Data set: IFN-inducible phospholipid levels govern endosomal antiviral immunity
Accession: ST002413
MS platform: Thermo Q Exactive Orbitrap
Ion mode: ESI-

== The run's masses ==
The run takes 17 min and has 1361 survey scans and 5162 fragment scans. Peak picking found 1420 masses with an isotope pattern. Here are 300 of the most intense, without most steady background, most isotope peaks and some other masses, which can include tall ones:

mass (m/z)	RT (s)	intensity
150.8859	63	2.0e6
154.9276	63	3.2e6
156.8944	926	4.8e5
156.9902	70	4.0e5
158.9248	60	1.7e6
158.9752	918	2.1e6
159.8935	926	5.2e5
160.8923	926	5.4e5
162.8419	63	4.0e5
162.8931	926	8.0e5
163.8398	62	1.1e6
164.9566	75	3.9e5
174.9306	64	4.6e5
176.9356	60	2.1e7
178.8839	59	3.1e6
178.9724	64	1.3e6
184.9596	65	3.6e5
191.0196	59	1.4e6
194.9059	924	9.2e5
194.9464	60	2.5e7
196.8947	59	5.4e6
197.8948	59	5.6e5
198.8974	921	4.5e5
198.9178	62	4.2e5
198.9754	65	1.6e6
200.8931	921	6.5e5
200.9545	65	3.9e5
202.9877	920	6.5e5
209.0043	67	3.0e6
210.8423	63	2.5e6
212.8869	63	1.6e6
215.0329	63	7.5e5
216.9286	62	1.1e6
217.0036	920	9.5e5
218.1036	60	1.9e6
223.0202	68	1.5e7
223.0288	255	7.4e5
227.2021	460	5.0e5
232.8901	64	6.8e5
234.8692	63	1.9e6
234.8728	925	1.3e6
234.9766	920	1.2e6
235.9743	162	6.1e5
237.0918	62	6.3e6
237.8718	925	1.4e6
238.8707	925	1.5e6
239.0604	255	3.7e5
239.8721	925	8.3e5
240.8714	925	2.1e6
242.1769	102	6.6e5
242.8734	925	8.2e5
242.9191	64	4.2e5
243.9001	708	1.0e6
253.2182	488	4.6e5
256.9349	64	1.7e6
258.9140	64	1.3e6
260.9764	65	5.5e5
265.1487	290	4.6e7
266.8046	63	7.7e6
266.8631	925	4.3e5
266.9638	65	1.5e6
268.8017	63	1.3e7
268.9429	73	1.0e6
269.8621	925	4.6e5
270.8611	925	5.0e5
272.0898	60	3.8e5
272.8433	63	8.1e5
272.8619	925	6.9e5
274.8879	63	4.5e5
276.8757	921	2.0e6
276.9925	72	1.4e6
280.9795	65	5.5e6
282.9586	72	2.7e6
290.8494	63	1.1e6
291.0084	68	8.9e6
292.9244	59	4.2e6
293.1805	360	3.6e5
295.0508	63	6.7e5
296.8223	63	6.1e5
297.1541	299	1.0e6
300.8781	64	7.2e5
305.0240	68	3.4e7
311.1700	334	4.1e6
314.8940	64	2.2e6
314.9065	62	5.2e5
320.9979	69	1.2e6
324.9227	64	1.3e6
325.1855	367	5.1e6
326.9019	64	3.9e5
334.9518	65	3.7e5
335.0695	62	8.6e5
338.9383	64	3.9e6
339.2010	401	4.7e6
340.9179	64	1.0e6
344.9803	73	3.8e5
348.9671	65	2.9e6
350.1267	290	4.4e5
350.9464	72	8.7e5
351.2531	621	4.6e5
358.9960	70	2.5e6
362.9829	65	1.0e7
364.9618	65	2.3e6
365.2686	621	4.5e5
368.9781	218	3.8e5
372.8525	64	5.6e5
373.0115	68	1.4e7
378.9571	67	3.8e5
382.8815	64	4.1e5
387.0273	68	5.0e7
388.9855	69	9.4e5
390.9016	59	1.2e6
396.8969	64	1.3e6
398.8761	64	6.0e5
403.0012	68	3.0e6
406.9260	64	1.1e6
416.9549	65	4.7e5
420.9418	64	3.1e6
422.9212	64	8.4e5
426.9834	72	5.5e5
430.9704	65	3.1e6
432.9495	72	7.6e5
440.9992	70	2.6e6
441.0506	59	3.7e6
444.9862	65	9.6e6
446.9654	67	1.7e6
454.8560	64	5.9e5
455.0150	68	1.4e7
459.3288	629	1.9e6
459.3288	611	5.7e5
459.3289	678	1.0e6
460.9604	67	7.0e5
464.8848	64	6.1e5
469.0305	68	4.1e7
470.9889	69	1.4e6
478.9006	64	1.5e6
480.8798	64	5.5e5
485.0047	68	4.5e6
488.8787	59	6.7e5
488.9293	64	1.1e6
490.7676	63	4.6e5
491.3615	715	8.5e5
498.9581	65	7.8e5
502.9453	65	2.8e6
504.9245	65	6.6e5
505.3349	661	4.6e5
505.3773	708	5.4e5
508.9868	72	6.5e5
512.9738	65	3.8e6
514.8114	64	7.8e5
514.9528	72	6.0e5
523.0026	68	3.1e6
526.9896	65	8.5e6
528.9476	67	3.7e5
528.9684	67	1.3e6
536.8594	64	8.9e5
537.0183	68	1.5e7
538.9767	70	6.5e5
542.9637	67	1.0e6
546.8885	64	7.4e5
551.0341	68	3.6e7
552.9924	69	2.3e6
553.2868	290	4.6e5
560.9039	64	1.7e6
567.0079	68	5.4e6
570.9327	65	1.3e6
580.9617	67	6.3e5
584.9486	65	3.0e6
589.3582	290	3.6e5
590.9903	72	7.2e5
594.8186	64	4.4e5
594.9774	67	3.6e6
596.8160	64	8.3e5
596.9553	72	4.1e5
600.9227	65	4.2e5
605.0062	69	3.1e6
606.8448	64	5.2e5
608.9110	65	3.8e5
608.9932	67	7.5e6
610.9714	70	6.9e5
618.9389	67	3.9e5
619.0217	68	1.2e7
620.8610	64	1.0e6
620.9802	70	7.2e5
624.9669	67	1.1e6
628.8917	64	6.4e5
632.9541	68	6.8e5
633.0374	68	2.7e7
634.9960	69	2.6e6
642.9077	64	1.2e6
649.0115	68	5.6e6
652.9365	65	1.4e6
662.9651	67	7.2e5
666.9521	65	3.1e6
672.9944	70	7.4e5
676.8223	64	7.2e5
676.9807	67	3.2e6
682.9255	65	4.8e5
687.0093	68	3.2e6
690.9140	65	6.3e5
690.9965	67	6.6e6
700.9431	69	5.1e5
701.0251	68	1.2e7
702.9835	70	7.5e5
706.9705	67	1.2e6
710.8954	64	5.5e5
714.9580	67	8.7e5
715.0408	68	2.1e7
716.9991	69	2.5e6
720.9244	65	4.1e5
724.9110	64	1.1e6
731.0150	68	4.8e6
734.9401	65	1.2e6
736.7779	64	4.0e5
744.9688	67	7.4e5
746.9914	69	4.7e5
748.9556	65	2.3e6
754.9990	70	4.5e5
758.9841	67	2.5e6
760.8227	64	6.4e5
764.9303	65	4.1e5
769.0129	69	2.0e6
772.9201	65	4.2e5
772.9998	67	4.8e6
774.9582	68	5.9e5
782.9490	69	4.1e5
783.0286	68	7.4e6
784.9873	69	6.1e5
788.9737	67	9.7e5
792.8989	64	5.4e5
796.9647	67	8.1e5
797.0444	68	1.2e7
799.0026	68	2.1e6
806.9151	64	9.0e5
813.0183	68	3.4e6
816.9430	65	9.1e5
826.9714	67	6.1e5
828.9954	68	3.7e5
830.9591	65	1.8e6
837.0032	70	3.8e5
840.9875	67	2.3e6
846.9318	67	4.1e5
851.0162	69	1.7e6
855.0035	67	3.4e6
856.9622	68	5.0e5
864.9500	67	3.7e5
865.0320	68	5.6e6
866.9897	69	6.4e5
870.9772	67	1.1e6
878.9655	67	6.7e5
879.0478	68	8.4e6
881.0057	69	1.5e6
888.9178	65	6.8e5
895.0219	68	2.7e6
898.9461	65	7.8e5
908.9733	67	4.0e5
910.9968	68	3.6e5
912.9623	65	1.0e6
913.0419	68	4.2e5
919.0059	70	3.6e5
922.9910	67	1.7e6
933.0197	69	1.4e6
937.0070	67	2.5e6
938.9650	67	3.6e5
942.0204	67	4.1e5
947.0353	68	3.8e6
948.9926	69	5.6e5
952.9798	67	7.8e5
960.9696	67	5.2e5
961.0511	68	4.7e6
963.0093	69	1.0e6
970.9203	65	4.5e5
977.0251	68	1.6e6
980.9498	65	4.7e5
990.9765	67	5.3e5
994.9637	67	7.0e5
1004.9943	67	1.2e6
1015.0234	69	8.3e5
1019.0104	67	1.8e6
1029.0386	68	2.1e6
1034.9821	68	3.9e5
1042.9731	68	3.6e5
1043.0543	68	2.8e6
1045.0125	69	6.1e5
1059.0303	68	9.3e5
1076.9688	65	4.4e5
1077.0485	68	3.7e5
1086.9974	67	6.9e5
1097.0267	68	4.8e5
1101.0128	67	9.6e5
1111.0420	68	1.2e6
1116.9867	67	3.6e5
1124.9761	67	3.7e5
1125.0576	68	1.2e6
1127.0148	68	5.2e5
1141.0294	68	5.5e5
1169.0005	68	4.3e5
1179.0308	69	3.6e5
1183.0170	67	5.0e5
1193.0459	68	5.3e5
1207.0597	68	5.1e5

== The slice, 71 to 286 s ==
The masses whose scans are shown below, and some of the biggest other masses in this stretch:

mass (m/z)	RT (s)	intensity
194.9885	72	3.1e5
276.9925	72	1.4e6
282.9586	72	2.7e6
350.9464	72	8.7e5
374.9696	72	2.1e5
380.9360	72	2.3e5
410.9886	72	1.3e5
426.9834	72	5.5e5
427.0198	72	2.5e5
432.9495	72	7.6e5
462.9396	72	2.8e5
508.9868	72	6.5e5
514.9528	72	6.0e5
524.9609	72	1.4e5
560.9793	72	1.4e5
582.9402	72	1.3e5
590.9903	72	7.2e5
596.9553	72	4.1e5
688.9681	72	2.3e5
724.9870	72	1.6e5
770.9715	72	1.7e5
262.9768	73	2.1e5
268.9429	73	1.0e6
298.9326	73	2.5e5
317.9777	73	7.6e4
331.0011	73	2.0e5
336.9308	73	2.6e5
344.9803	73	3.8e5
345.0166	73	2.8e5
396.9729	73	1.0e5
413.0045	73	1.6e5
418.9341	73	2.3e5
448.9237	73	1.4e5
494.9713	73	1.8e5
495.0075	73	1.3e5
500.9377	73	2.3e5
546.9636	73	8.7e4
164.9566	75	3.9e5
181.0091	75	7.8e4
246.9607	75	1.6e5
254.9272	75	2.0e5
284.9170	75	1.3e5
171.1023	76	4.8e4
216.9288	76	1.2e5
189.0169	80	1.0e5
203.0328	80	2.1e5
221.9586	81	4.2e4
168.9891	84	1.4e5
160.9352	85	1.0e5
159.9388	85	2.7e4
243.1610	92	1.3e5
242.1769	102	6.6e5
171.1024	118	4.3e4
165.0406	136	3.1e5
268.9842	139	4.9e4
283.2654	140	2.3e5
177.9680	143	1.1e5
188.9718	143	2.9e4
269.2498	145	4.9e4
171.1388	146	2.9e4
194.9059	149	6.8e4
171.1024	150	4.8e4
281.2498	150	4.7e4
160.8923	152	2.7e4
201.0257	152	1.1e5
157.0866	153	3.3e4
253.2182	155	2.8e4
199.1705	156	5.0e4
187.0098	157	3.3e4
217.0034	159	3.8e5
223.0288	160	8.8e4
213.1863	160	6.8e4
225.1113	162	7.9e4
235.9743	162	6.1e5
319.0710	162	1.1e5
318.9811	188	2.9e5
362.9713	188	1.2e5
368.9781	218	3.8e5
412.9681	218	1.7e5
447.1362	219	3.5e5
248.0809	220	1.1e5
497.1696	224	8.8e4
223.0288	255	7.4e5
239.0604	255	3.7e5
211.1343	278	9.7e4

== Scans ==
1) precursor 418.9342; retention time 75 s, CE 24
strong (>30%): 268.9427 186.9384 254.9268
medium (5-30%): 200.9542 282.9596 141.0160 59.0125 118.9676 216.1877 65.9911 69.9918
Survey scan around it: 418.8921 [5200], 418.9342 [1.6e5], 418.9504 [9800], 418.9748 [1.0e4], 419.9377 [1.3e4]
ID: Reads as inorganic or metal-containing ion. Confidence 0.80.

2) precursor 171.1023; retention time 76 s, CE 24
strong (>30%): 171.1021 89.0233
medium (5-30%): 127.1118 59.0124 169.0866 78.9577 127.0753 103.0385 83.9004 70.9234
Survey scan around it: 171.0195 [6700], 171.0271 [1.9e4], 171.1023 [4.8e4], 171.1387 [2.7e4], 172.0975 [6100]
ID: Ion formula C9H15O3-; adduct and structure open. Confidence 0.92.
Fragment ions: m/z 171.1021 precursor; m/z 127.1118 C8H15O- loss of CO2; m/z 127.0753 C7H11O2- loss of C2H4O; m/z 89.0233 C3H5O3- loss of C6H10

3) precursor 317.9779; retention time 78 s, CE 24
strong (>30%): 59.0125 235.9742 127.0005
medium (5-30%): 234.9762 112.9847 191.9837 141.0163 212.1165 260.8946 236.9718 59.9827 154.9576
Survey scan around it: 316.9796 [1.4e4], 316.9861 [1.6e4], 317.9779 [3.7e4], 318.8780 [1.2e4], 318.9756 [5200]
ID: Ranked ion formulas (unconfirmed): C10H9ClN3O3S2-, score 0.10.

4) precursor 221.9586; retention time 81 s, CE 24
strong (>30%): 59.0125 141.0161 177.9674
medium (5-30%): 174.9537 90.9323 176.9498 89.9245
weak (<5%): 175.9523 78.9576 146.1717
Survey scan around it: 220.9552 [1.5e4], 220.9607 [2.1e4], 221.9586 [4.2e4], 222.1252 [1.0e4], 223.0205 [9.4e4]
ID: Reads as inorganic or metal-containing ion. Confidence 0.80.

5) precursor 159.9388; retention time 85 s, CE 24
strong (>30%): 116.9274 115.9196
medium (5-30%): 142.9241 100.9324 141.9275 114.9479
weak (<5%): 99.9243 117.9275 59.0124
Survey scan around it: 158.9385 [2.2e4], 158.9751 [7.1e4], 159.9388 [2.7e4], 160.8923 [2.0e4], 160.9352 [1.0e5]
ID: Reads as inorganic or metal-containing ion. Confidence 0.65. The spectrum may be mixed.

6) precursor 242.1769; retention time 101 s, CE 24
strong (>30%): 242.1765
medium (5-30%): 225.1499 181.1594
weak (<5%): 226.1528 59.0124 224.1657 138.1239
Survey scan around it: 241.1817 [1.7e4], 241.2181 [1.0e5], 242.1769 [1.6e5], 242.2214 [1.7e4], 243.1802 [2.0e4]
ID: Ion C13H24NO3-, likely [M-H]- of C13H25NO3; structure open. Confidence 0.98. Likely class: Fatty Acyls.
Chance of each structure for C13H25NO3 [M-H]-: 13-amino-13-oxotridecanoic acid, NC(=O)CCCCCCCCCCCC(=O)O (in silico) (17%); other (83%)
Fragment ions: m/z 242.1765 precursor; m/z 225.1499 C13H21O3- loss of NH3; m/z 224.1657 C13H22NO2- loss of H2O; m/z 181.1594 C12H21O- loss of CH3NO2

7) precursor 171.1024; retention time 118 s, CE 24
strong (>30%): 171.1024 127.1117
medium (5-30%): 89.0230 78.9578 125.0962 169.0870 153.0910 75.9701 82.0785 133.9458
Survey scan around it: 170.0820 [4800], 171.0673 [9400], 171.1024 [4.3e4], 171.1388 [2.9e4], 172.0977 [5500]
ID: Ion formula C9H15O3-; adduct and structure open. Confidence 0.91.
Fragment ions: m/z 171.1024 precursor; m/z 153.0910 C9H13O2- loss of H2O; m/z 127.1117 C8H15O- loss of CO2; m/z 125.0962 C8H13O- loss of CH2O2

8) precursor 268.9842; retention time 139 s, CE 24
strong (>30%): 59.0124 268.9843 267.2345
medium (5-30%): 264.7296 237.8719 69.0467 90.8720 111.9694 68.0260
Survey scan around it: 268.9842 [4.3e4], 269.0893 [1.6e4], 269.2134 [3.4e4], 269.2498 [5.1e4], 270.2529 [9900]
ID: No annotation. The spectrum may be mixed.

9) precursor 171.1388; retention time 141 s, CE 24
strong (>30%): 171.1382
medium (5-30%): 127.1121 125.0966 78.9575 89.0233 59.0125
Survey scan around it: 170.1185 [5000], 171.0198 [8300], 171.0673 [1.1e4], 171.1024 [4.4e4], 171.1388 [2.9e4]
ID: Ion C10H19O2-, likely [M-H]- of C10H20O2; structure open. Confidence 0.98.
Chance of each structure for C10H20O2 [M-H]-: Capric acid, CCCCCCCCCC(=O)O (20%); Octyl acetate, CCCCCCCCOC(C)=O (5%); 2-Hydroxydecan-3-one, CCCCCCCC(=O)C(C)O (3%); other (72%)
Fragment ions: m/z 171.1382 precursor; m/z 127.1121 C8H15O- loss of C2H4O; m/z 125.0966 C8H13O- loss of C2H6O; m/z 59.0125 C2H3O2-

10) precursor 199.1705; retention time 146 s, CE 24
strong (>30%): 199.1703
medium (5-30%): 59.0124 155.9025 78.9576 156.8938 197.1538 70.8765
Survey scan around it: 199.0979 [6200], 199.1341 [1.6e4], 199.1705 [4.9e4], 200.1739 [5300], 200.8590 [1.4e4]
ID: Best ion formula, uncertain: C12H23O2-. This scan alone may not settle the call.

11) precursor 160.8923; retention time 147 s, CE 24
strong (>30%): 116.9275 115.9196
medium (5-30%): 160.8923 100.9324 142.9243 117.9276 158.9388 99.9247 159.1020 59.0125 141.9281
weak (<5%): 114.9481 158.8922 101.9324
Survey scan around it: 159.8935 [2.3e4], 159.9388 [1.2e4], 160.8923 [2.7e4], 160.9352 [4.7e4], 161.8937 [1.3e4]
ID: Reads as inorganic or metal-containing ion. Confidence 0.80. The spectrum may be mixed.

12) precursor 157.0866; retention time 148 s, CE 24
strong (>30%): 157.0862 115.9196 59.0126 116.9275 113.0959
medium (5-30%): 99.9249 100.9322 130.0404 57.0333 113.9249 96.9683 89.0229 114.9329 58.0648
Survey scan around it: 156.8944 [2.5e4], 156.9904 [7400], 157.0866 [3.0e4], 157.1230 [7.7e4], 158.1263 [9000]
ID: Precursor loses CO2 to 113.0959. The spectrum may be mixed.

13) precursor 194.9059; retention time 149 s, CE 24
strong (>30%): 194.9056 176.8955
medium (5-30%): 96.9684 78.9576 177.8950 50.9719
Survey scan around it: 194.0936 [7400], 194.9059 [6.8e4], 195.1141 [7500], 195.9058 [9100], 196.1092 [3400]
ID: Reads as inorganic or metal-containing ion. Confidence 0.65.

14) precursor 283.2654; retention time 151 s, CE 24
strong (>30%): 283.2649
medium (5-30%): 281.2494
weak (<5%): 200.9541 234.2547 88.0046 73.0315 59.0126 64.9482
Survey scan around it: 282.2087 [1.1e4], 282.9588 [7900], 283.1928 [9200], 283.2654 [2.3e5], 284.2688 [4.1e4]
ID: Ion C18H35O2-, likely [M-H]- of C18H36O2; structure open.

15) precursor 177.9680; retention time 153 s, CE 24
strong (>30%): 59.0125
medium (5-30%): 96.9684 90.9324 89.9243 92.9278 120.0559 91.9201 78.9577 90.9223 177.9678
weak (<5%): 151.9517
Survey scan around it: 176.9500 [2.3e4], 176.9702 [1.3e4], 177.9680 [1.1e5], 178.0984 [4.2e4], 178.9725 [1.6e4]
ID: Reads as inorganic or metal-containing ion. Confidence 0.80.

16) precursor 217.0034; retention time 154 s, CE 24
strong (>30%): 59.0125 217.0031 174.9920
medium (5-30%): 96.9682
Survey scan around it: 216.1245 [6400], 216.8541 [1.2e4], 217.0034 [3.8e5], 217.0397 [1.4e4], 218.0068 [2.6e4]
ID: Ranked ion formulas (unconfirmed): C4H11O6P2-, score 0.67. The first would be C4H12O6P2 as [M-H]-. Under C4H11O6P2-: assigned ions: 174.9920 C2H9O5P2-, 59.0125 C2H3O2-. Precursor loses C2H2O to 174.9920.

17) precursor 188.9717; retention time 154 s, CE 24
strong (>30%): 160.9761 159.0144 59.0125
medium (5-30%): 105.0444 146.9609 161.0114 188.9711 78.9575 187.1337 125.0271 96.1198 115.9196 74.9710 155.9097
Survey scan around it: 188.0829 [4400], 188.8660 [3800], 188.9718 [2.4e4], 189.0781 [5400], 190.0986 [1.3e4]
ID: Precursor loses CO to 160.9761, C2H2O to 146.9609.

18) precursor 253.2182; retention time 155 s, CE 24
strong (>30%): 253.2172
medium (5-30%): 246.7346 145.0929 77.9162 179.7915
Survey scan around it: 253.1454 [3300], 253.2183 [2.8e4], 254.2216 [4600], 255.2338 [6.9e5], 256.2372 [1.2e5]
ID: Best ion formula, uncertain: C16H29O2-.

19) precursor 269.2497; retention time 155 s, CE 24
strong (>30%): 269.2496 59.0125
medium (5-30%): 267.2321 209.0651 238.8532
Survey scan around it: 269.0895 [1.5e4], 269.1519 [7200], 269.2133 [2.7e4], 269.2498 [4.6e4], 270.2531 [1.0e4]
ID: Ion C17H33O2-, likely [M-H]- of C17H34O2; structure open. Confidence 0.95. Likely class: Fatty Acyls.
Chance of each structure for C17H34O2 [M-H]-: 17-hydroxyheptadecanal, O=CCCCCCCCCCCCCCCCCO (14%); heptadec-4-ene-1,2-diol, CCCCCCCCCCCCC=CCC(O)CO (7%); 17-hydroxyheptadecan-2-one, CC(=O)CCCCCCCCCCCCCCCO (4%); other (75%)
Fragment ions: m/z 269.2496 precursor; m/z 59.0125 C2H3O2-

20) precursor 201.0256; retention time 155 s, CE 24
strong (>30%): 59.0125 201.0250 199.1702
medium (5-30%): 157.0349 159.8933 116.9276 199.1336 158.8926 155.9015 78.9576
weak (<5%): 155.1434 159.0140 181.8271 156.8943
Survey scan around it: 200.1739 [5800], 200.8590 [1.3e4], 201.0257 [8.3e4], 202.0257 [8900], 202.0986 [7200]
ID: Precursor loses CO2 to 157.0349.

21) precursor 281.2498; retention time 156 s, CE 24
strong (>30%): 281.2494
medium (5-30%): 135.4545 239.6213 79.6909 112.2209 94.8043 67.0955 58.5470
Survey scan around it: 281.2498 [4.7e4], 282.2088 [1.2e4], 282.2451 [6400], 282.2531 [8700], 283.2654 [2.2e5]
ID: Best ion formula, uncertain: C18H33O2-. This scan alone may not settle the call.

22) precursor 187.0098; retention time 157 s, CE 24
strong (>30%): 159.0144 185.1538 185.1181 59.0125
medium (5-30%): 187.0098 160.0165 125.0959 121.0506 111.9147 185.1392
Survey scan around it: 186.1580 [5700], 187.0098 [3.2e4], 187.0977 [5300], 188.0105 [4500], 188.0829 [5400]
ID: Precursor loses CO to 159.0144.

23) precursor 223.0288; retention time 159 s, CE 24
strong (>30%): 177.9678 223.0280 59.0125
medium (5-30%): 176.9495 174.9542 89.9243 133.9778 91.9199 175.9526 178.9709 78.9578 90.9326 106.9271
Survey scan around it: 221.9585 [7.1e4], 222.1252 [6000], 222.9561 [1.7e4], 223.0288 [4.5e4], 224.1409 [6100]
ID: Reads as inorganic or metal-containing ion. Confidence 0.80.

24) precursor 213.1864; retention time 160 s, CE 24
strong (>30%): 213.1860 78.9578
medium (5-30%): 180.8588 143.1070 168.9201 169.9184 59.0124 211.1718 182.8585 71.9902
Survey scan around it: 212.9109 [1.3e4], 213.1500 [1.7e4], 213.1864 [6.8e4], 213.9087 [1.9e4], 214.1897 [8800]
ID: Best ion formula, uncertain: C13H25O2-. This scan alone may not settle the call. The spectrum may be mixed.

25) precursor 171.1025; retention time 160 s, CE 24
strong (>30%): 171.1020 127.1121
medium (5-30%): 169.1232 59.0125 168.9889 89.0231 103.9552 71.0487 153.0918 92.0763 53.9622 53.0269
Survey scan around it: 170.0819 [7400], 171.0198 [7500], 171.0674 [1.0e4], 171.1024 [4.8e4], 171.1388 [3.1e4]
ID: Best ion formula, uncertain: C9H15O3-. This scan alone may not settle the call. Confidence 0.76. The spectrum may be mixed.
Fragment ions: m/z 171.1020 precursor; m/z 153.0918 C9H13O2- loss of H2O; m/z 127.1121 C8H15O- loss of CO2; m/z 89.0231 C3H5O3- loss of C6H10; m/z 59.0125 C2H3O2-

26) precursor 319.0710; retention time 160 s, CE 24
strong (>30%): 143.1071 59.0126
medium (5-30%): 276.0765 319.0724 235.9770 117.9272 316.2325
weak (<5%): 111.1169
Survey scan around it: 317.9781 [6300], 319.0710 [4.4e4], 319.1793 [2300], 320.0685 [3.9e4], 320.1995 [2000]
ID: Ranked ion formulas (unconfirmed): C11H16N2O7P-, score 0.17; C9H19O10S-, score 0.16.

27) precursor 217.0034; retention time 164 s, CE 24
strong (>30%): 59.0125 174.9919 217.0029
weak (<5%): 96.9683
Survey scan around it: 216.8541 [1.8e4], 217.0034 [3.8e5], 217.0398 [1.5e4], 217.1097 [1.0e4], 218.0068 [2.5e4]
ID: Ranked ion formulas (unconfirmed): C4H11O6P2-, score 0.68. The first would be C4H12O6P2 as [M-H]-. Under C4H11O6P2-: peaks explained: 174.9919 C2H9O5P2-, 59.0125 C2H3O2-. Precursor loses C2H2O to 174.9919.

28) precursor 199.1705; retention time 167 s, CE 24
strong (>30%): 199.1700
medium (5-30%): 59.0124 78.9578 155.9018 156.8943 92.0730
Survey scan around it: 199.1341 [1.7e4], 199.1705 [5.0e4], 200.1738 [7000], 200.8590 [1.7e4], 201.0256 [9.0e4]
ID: Best ion formula, uncertain: C12H23O2-. This scan alone may not settle the call.

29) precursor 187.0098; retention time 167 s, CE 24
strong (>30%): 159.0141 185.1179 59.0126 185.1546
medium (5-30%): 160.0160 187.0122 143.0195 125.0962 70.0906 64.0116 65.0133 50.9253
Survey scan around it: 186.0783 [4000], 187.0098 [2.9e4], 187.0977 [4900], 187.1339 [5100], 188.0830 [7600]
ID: Precursor loses CO to 159.0141, CO2 to 143.0195.

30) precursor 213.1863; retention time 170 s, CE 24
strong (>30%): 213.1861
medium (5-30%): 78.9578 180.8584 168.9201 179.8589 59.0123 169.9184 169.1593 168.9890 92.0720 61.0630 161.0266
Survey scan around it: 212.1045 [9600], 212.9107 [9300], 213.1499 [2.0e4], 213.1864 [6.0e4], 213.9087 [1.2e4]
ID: Best ion formula, uncertain: C13H25O2-. This scan alone may not settle the call. The spectrum may be mixed.

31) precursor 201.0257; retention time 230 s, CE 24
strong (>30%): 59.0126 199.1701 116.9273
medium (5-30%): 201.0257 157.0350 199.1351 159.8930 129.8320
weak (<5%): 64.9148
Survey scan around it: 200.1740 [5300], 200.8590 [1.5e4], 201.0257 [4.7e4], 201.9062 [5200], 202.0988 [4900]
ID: Precursor loses CO2 to 157.0350.

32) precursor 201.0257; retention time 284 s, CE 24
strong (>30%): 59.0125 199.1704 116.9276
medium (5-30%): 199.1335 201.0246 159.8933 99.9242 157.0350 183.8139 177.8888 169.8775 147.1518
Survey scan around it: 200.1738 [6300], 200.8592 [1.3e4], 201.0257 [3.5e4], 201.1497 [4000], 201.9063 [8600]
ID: Precursor loses CO2 to 157.0350.

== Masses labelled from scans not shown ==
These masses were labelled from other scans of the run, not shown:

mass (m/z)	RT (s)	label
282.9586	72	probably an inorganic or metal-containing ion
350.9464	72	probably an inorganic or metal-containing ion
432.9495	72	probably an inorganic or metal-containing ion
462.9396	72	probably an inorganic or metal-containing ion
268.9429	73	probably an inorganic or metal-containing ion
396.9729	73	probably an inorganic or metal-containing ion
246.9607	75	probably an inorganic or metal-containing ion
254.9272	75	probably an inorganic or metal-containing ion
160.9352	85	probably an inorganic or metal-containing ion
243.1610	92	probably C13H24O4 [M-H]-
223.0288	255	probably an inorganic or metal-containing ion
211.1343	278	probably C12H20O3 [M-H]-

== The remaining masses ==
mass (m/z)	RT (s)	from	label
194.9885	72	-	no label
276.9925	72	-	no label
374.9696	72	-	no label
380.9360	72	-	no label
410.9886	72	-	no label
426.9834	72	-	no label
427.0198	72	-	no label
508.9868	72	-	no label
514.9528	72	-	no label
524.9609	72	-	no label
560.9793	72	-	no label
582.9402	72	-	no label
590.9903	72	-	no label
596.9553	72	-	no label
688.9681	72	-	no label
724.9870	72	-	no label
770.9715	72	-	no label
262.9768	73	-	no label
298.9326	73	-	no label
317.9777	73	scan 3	no label
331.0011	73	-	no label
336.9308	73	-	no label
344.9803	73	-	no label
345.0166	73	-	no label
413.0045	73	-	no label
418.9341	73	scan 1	probably an inorganic or metal-containing ion
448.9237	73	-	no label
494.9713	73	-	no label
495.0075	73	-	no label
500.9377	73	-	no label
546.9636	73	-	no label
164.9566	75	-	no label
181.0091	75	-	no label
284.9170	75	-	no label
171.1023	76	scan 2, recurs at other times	C9H15O3- (perhaps background, or a peak's tail)
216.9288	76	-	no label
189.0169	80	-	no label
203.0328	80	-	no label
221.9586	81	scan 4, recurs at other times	probably an inorganic or metal-containing ion (perhaps background, or a peak's tail)
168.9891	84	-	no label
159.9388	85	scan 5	probably an inorganic or metal-containing ion
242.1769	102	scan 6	probably C13H25NO3 [M-H]-
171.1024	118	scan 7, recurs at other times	C9H15O3- (perhaps background, or a peak's tail)
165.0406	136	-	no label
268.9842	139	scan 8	no label
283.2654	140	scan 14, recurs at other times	probably C18H36O2 [M-H]- (perhaps background, or a peak's tail)
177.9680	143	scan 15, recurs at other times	probably an inorganic or metal-containing ion (perhaps background, or a peak's tail)
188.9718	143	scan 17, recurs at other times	no label (perhaps background, or a peak's tail)
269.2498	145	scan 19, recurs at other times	probably C17H34O2 [M-H]- (perhaps background, or a peak's tail)
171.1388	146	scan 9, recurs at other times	probably C10H20O2 [M-H]- (perhaps background, or a peak's tail)
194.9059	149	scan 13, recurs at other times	probably an inorganic or metal-containing ion (perhaps background, or a peak's tail)
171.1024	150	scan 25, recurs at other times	tentatively C9H15O3- (the spectrum may be mixed) (perhaps background, or a peak's tail)
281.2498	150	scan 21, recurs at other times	tentatively C18H33O2- (perhaps background, or a peak's tail)
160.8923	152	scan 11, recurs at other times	probably an inorganic or metal-containing ion (perhaps background, or a peak's tail)
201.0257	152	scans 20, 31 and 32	no label
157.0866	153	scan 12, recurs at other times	no label (perhaps background, or a peak's tail)
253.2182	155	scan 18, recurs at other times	tentatively C16H29O2- (perhaps background, or a peak's tail)
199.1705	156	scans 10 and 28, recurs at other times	tentatively C12H23O2- (perhaps background, or a peak's tail)
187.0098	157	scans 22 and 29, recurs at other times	no label (perhaps background, or a peak's tail)
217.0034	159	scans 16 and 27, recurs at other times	no label (perhaps background, or a peak's tail)
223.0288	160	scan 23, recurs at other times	probably an inorganic or metal-containing ion (perhaps background, or a peak's tail)
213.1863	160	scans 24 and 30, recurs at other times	tentatively C13H25O2- (the spectrum may be mixed) (perhaps background, or a peak's tail)
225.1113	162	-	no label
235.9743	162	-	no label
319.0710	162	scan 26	no label
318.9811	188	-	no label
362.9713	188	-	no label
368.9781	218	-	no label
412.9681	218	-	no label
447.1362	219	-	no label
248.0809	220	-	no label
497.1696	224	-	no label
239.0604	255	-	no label